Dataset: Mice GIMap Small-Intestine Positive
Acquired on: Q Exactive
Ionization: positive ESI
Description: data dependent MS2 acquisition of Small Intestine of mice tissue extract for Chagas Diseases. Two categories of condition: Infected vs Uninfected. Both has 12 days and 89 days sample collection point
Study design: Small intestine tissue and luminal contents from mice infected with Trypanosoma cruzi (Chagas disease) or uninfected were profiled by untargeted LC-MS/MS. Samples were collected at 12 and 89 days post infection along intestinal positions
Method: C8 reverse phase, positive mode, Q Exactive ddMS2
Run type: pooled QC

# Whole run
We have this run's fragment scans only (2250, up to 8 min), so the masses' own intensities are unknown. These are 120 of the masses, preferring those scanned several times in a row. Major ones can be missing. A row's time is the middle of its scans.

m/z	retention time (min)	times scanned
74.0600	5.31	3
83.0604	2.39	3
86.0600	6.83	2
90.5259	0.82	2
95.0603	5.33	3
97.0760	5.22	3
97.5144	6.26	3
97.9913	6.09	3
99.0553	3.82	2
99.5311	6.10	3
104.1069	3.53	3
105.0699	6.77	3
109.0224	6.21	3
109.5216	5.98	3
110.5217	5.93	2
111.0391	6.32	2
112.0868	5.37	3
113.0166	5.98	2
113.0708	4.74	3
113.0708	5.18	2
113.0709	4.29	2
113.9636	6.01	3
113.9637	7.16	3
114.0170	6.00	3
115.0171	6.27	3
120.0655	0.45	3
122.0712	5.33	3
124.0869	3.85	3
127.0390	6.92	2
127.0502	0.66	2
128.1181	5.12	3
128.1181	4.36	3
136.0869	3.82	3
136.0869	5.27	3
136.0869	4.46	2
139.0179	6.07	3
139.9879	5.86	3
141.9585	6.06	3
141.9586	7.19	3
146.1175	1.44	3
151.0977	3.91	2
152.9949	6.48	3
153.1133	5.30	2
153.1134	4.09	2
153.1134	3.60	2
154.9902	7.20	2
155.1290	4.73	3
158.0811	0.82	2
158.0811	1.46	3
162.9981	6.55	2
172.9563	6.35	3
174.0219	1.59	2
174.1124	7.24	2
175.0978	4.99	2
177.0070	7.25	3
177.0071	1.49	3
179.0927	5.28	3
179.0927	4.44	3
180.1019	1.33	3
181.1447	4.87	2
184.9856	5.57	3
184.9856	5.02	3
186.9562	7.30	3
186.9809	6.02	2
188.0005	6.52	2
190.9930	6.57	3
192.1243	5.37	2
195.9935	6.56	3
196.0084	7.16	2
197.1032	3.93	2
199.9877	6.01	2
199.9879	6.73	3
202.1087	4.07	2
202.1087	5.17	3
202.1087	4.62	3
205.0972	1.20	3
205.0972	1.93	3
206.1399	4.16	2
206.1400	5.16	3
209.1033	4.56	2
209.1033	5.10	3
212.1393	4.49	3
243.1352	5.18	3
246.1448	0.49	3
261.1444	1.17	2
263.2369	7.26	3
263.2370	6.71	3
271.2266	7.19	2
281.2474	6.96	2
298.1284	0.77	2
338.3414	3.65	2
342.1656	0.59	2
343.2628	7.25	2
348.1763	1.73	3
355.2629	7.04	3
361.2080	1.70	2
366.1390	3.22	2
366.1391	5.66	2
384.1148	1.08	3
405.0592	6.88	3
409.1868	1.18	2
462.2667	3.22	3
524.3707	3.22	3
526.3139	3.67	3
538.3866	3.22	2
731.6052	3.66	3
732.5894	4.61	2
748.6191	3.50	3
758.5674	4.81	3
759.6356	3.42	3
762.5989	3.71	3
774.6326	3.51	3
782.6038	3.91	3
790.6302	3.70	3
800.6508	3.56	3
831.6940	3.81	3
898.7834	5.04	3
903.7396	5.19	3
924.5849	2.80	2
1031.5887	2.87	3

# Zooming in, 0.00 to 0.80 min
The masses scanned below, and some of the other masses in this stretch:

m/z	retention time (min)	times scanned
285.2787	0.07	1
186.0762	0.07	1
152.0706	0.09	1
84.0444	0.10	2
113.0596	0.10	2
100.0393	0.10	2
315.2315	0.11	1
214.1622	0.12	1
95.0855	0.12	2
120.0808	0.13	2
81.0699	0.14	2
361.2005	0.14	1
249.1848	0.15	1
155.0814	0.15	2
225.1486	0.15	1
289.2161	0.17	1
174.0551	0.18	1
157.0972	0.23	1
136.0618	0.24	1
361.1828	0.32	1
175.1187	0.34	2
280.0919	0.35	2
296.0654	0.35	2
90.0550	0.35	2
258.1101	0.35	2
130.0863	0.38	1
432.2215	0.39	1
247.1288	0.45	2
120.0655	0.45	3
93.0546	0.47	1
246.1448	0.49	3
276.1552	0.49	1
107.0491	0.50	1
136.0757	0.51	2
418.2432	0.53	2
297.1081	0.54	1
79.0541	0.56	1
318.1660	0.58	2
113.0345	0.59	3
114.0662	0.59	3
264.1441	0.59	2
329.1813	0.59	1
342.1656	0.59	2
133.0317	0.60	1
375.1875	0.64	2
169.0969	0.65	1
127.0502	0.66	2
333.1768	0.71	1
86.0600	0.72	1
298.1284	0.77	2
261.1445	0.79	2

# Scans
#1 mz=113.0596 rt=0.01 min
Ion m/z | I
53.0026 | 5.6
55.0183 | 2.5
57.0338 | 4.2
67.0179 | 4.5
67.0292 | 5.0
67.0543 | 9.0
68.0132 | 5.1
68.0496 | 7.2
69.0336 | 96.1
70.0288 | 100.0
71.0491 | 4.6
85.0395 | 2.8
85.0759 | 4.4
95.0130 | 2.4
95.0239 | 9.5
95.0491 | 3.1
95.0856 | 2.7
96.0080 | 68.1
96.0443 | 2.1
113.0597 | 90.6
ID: C6H9O2+; most likely C6H8O2 as [M+H]+. No structure assigned.

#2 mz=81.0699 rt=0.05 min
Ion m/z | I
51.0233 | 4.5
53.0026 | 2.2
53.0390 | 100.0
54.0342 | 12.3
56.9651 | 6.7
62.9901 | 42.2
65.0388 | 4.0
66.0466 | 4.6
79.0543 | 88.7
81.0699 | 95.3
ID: Ion formula C6H9+; adduct and structure open. Possibly formed in the source.

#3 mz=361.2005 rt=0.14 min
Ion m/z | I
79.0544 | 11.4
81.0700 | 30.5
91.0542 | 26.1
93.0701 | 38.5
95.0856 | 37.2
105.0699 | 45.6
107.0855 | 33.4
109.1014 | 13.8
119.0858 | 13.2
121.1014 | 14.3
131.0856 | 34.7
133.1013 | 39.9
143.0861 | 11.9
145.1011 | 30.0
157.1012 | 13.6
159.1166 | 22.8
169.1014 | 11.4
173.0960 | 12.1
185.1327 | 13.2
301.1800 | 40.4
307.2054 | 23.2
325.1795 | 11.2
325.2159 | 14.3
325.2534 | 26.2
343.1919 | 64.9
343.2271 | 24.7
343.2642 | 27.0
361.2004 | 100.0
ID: Ion formula C21H29O5+; adduct and structure open.
Peak assignments:
  79.0544: C6H7+
  81.0700: C6H9+
  91.0542: C7H7+
  93.0701: C7H9+
  95.0856: C7H11+
  105.0699: C8H9+
  107.0855: C8H11+
  109.1014: C8H13+
  119.0858: C9H11+
  121.1014: C9H13+
  131.0856: C10H11+
  133.1013: C10H13+
  143.0861: C11H11+
  145.1011: C11H13+
  157.1012: C12H13+
  159.1166: C12H15+
  169.1014: C13H13+
  173.0960: C12H13O+
  185.1327: C14H17+
  301.1800: C19H25O3+
  325.1795: C21H25O3+
  361.2004: precursor
Ranked candidates for C21H28O5 [M+H]+:
  CC(=O)C1CCC2(O)C3=CC(=O)C4CC(O)C(=O)CC4(C)C3CCC12C, p=0.05
  CC(=O)C1(O)CC(=O)C2C3CC=C4CC(O)CCC4(C)C3C(=O)CC21C, p=0.05
  Cortisone, CC12CCC(=O)C=C1CCC1C2C(=O)CC2(C)C1CCC2(O)C(=O)CO, p=0.05
  none of these, p=0.85

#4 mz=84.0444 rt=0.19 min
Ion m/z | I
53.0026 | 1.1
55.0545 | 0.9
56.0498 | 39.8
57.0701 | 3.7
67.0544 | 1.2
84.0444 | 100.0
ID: C4H6NO+; most likely C4H5NO as [M+H]+. No structure assigned.
Peak assignments:
  56.0498: C3H6N+
  84.0444: precursor

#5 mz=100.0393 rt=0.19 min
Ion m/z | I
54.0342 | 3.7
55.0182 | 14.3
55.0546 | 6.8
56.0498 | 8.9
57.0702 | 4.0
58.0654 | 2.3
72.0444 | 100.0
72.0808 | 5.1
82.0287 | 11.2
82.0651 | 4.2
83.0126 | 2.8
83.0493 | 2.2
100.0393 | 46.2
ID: Tentatively Succinimide, O=C1CCC(=O)N1 (C4H5NO2, [M+H]+).
Peak assignments:
  55.0182: C3H3O+
  56.0498: C3H6N+
  72.0444: C3H6NO+
  82.0287: C4H4NO+
  100.0393: precursor
Ranked candidates for C4H5NO2 [M+H]+:
  Succinimide, O=C1CCC(=O)N1, p=0.56
  5-iminooxolan-2-one, N=C1CCC(=O)O1, p=0.12
  none of these, p=0.32

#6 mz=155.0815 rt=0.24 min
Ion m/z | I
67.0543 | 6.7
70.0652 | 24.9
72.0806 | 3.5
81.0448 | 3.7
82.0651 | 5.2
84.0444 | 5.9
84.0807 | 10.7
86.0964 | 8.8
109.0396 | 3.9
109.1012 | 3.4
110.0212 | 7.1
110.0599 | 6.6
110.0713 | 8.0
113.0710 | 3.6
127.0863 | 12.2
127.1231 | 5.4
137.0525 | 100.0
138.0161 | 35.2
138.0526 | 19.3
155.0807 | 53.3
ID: C7H11N2O2+; most likely C7H10N2O2 as [M+H]+. No structure assigned.

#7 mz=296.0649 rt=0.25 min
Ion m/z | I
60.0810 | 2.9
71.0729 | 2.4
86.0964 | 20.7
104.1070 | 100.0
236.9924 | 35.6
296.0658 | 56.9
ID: Likely Glycero-3-phosphocholine, C[N+](C)(C)CCOP(=O)([O-])OCC(O)CO (C8H20NO6P, [M+K]+). Likely class: Glycerophospholipids.
Peak assignments:
  86.0964: C5H12N+
  104.1070: C5H14NO+ choline
  236.9924: C5H11KO6P+ from *CCOP(=O)([O-])OCC(O)CO
  296.0658: precursor
Ranked candidates for C8H20NO6P [M+K]+:
  Glycero-3-phosphocholine, C[N+](C)(C)CCOP(=O)([O-])OCC(O)CO, p=0.87
  none of these, p=0.13

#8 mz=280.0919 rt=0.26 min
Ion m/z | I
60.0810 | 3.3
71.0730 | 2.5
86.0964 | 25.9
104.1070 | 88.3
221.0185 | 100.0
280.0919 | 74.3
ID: Comes out with scan 7, and together they fit one molecule, C8H20NO6P, as [M+K]+ there and [M+Na]+ here. Putatively Glycero-3-phosphocholine (C8H20NO6P, [M+Na]+): C[N+](C)(C)CCOP(=O)([O-])OCC(O)CO. Class: Lipids and lipid-like molecules > Glycerophospholipids.
Peak assignments:
  60.0810: C3H10N+ protonated trimethylamine
  86.0964: C5H12N+
  104.1070: C5H14NO+ choline
  221.0185: C5H11NaO6P+ from *CCOP(=O)([O-])OCC(O)CO
  280.0919: precursor

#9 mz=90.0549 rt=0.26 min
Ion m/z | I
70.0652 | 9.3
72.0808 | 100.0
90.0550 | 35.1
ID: Ion formula C3H8NO2+; adduct and structure open. Much of the strong signal is not assigned to this ion.

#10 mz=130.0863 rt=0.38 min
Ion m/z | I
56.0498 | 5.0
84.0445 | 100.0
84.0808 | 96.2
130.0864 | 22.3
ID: Tentatively Pipecolic acid, O=C(O)C1CCCCN1 (C6H11NO2, [M+H]+). Likely class: Carboxylic acids and derivatives.
Peak assignments:
  56.0498: C3H6N+
  84.0445: C4H6NO+
  84.0808: C5H10N+
  130.0864: precursor
Ranked candidates for C6H11NO2 [M+H]+:
  Pipecolic acid, O=C(O)C1CCCCN1, p=0.70
  none of these, p=0.30

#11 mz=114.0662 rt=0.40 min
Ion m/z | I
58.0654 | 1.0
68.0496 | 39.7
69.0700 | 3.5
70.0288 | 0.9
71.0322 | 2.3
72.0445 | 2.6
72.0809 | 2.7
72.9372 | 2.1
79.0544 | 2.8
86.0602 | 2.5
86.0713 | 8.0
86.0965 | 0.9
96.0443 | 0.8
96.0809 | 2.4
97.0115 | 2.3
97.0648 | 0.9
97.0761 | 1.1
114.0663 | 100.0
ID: Ion formula C4H8N3O+; adduct and structure open.

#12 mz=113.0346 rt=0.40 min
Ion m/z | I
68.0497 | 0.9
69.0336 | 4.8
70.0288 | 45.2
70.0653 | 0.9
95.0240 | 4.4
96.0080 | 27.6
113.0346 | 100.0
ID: Tentatively Uracil, O=c1cc[nH]c(=O)[nH]1 or a related isomer (C4H4N2O2, [M+H]+). Likely class: Diazines.
Peak assignments:
  70.0288: C3H4NO+
  95.0240: C4H3N2O+
  96.0080: C4H2NO2+
  113.0346: precursor
Ranked candidates for C4H4N2O2 [M+H]+:
  Uracil, O=c1cc[nH]c(=O)[nH]1, p=0.40
  none of these, p=0.60

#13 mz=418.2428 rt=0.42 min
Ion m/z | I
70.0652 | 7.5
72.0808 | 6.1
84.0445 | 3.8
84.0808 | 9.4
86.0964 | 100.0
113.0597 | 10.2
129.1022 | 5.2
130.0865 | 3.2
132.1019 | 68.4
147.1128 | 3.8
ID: Tentative composition C20H36NO8+.
Peak assignments:
  70.0652: C4H8N+
  72.0808: C4H10N+
  84.0808: C5H10N+
  86.0964: C5H12N+
  113.0597: C6H9O2+
  132.1019: C6H14NO2+

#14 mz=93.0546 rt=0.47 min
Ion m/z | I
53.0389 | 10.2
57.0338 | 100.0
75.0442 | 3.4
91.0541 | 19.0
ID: Likely Glycerol, OCC(O)CO (C3H8O3, [M+H]+). Likely class: Organooxygen compounds.
Peak assignments:
  57.0338: C3H5O+
Ranked candidates for C3H8O3 [M+H]+:
  Glycerol, OCC(O)CO, p=0.76
  none of these, p=0.24

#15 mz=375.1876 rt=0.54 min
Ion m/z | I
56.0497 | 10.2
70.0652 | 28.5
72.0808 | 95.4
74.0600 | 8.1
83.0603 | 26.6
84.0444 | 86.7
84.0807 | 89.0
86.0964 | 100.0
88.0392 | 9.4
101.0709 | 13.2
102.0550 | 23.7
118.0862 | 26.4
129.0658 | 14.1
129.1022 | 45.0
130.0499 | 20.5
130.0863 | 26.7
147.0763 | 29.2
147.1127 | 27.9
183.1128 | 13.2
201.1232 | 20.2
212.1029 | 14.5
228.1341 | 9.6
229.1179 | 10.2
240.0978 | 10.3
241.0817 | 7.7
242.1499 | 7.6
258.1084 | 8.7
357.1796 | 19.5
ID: Tentatively Asn-Glu-Ile, CCC(C)C(NC(=O)C(CCC(=O)O)NC(=O)C(N)CC(N)=O)C(=O)O or a related isomer (C15H26N4O7, [M+H]+).
Peak assignments:
  56.0497: C3H6N+
  70.0652: C4H8N+
  72.0808: C4H10N+
  74.0600: C3H8NO+
  83.0603: C4H7N2+
  84.0444: C4H6NO+
  84.0807: C5H10N+
  86.0964: C5H12N+
  88.0392: C3H6NO2+
  101.0709: C4H9N2O+
  102.0550: C4H8NO2+
  118.0862: C5H12NO2+
  129.0658: C5H9N2O2+
  129.1022: C6H13N2O+
  130.0499: C5H8NO3+
  130.0863: C6H12NO2+
  147.0763: C5H11N2O3+
  147.1127: C6H15N2O2+
  183.1128: C9H15N2O2+
  201.1232: C9H17N2O3+
  212.1029: C9H14N3O3+
  228.1341: C10H18N3O3+
  229.1179: C10H17N2O4+
  240.0978: C10H14N3O4+
  241.0817: C10H13N2O5+
  242.1499: C11H20N3O3+
  258.1084: C10H16N3O5+

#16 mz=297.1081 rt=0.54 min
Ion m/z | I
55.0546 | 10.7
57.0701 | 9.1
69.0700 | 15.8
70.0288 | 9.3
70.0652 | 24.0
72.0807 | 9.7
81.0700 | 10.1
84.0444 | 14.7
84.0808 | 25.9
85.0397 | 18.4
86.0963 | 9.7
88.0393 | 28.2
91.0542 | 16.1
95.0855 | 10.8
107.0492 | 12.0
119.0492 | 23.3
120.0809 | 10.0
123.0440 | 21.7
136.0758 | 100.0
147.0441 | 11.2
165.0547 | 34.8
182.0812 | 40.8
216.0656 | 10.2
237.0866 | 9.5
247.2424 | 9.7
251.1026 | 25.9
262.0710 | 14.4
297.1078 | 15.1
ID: Likely Aspartyltyrosine, NC(CC(=O)O)C(=O)NC(Cc1ccc(O)cc1)C(=O)O or a close isomer (C13H16N2O6, [M+H]+). Likely class: Carboxylic acids and derivatives.
Peak assignments:
  55.0546: C4H7+
  57.0701: C4H9+
  69.0700: C5H9+
  70.0288: C3H4NO+
  70.0652: C4H8N+
  72.0807: C4H10N+
  81.0700: C6H9+
  84.0444: C4H6NO+
  84.0808: C5H10N+
  85.0397: C3H5N2O+
  86.0963: C5H12N+
  88.0393: C3H6NO2+
  91.0542: C7H7+
  95.0855: C7H11+
  107.0492: C7H7O+
  119.0492: C8H7O+
  120.0809: C8H10N+
  123.0440: C7H7O2+
  136.0758: C8H10NO+
  147.0441: C9H7O2+
  165.0547: C9H9O3+
  182.0812: C9H12NO3+
  216.0656: C12H10NO3+
  237.0866: C11H13N2O4+
  251.1026: C12H15N2O4+
  262.0710: C13H12NO5+
  297.1078: precursor

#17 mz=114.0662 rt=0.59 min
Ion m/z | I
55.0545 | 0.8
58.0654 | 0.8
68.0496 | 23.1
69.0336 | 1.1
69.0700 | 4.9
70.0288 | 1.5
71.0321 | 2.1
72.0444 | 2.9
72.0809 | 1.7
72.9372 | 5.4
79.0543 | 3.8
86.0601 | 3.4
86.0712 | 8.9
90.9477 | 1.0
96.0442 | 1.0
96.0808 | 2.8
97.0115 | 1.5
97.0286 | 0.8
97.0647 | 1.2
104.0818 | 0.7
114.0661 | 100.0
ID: Ion formula C4H8N3O+; adduct and structure open.

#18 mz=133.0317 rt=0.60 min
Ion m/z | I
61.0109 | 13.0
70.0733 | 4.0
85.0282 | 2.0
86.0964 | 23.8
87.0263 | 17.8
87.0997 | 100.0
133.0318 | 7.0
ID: Neutral losses: CH2O2 to 87.0263.

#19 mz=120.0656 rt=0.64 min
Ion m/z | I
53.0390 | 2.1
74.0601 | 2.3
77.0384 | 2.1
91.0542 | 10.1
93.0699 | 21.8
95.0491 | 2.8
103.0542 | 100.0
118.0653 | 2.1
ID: Ion formula C4H10NO3+; adduct and structure open.

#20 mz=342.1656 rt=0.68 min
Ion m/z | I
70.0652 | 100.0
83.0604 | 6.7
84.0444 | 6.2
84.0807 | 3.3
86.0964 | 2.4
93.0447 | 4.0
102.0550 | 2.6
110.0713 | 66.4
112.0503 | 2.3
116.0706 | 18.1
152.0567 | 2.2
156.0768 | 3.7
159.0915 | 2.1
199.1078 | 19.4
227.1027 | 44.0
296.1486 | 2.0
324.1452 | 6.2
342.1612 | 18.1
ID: Likely Pro-Glu-Pro, O=C(O)CCC(NC(=O)C1CCCN1)C(=O)N1CCCC1C(=O)O or a close isomer (C15H23N3O6, [M+H]+). Likely class: Polypeptides.
Peak assignments:
  70.0652: C4H8N+
  83.0604: C4H7N2+
  84.0444: C4H6NO+
  93.0447: C5H5N2+
  110.0713: C5H8N3+
  116.0706: C5H10NO2+
  199.1078: C9H15N2O3+
  227.1027: C10H15N2O4+

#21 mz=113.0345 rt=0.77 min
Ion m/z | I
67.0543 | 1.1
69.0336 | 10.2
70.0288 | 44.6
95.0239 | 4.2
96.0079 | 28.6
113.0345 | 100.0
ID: Tentatively Uracil, O=c1cc[nH]c(=O)[nH]1 or a related isomer (C4H4N2O2, [M+H]+). Likely class: Diazines.
Peak assignments:
  70.0288: C3H4NO+
  95.0239: C4H3N2O+
  96.0079: C4H2NO2+
  113.0345: precursor
Ranked candidates for C4H4N2O2 [M+H]+:
  Uracil, O=c1cc[nH]c(=O)[nH]1, p=0.40
  none of these, p=0.60

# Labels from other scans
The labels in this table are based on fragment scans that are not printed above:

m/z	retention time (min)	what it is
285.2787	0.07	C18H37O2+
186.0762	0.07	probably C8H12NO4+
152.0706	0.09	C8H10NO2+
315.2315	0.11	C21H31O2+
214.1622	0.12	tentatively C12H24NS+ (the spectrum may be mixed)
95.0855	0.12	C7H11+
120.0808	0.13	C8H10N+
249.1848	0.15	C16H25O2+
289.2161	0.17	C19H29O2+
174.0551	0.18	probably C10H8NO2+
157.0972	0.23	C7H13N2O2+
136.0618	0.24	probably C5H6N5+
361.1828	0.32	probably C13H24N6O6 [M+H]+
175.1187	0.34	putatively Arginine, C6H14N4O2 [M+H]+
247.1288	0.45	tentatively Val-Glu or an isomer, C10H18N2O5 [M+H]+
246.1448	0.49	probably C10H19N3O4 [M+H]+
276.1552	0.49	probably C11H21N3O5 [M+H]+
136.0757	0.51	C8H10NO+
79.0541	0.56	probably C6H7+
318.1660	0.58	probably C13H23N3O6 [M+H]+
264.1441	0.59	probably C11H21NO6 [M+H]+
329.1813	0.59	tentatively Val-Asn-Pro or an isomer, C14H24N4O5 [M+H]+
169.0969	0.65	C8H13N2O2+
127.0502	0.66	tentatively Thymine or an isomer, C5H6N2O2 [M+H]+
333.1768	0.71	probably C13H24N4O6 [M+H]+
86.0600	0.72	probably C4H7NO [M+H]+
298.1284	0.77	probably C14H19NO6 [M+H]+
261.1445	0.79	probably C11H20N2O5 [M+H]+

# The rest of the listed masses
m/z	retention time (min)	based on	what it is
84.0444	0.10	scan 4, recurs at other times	probably C4H5NO [M+H]+ (perhaps background, or a peak's tail)
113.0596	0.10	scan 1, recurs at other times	probably C6H8O2 [M+H]+ (perhaps background, or a peak's tail)
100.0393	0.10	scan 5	tentatively Succinimide, C4H5NO2 [M+H]+
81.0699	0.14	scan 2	probably C6H9+
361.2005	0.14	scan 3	C21H29O5+
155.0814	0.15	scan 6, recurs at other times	probably C7H10N2O2 [M+H]+ (perhaps background, or a peak's tail)
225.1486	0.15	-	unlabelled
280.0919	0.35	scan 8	putatively Glycero-3-phosphocholine, C8H20NO6P [M+Na]+
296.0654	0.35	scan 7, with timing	probably [M+K]+ of the molecule that gives 280.0919 (putatively Glycero-3-phosphocholine)
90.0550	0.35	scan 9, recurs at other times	probably C3H8NO2+ (the spectrum may be mixed) (perhaps background, or a peak's tail)
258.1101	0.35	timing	probably [M+H]+ of the molecule that gives 280.0919 (putatively Glycero-3-phosphocholine)
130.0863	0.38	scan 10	tentatively Pipecolic acid, C6H11NO2 [M+H]+
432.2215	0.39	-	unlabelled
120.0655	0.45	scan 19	probably C4H10NO3+
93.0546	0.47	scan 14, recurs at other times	likely Glycerol, C3H8O3 [M+H]+ (perhaps background, or a peak's tail)
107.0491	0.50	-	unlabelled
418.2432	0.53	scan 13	tentatively C20H36NO8+
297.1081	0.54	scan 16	likely Aspartyltyrosine or an isomer, C13H16N2O6 [M+H]+
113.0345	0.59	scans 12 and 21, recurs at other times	tentatively Uracil or an isomer, C4H4N2O2 [M+H]+ (perhaps background, or a peak's tail)
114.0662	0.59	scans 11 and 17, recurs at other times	probably C4H8N3O+ (perhaps background, or a peak's tail)
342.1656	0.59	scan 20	likely Pro-Glu-Pro or an isomer, C15H23N3O6 [M+H]+
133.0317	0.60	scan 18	unlabelled
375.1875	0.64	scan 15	tentatively Asn-Glu-Ile or an isomer, C15H26N4O7 [M+H]+

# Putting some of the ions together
- At 0.35 min, 3 masses probably come from one molecule, putatively Glycero-3-phosphocholine (C8H20NO6P): 280.0919 [M+Na]+, 258.1101 [M+H]+ and 296.0654 [M+K]+.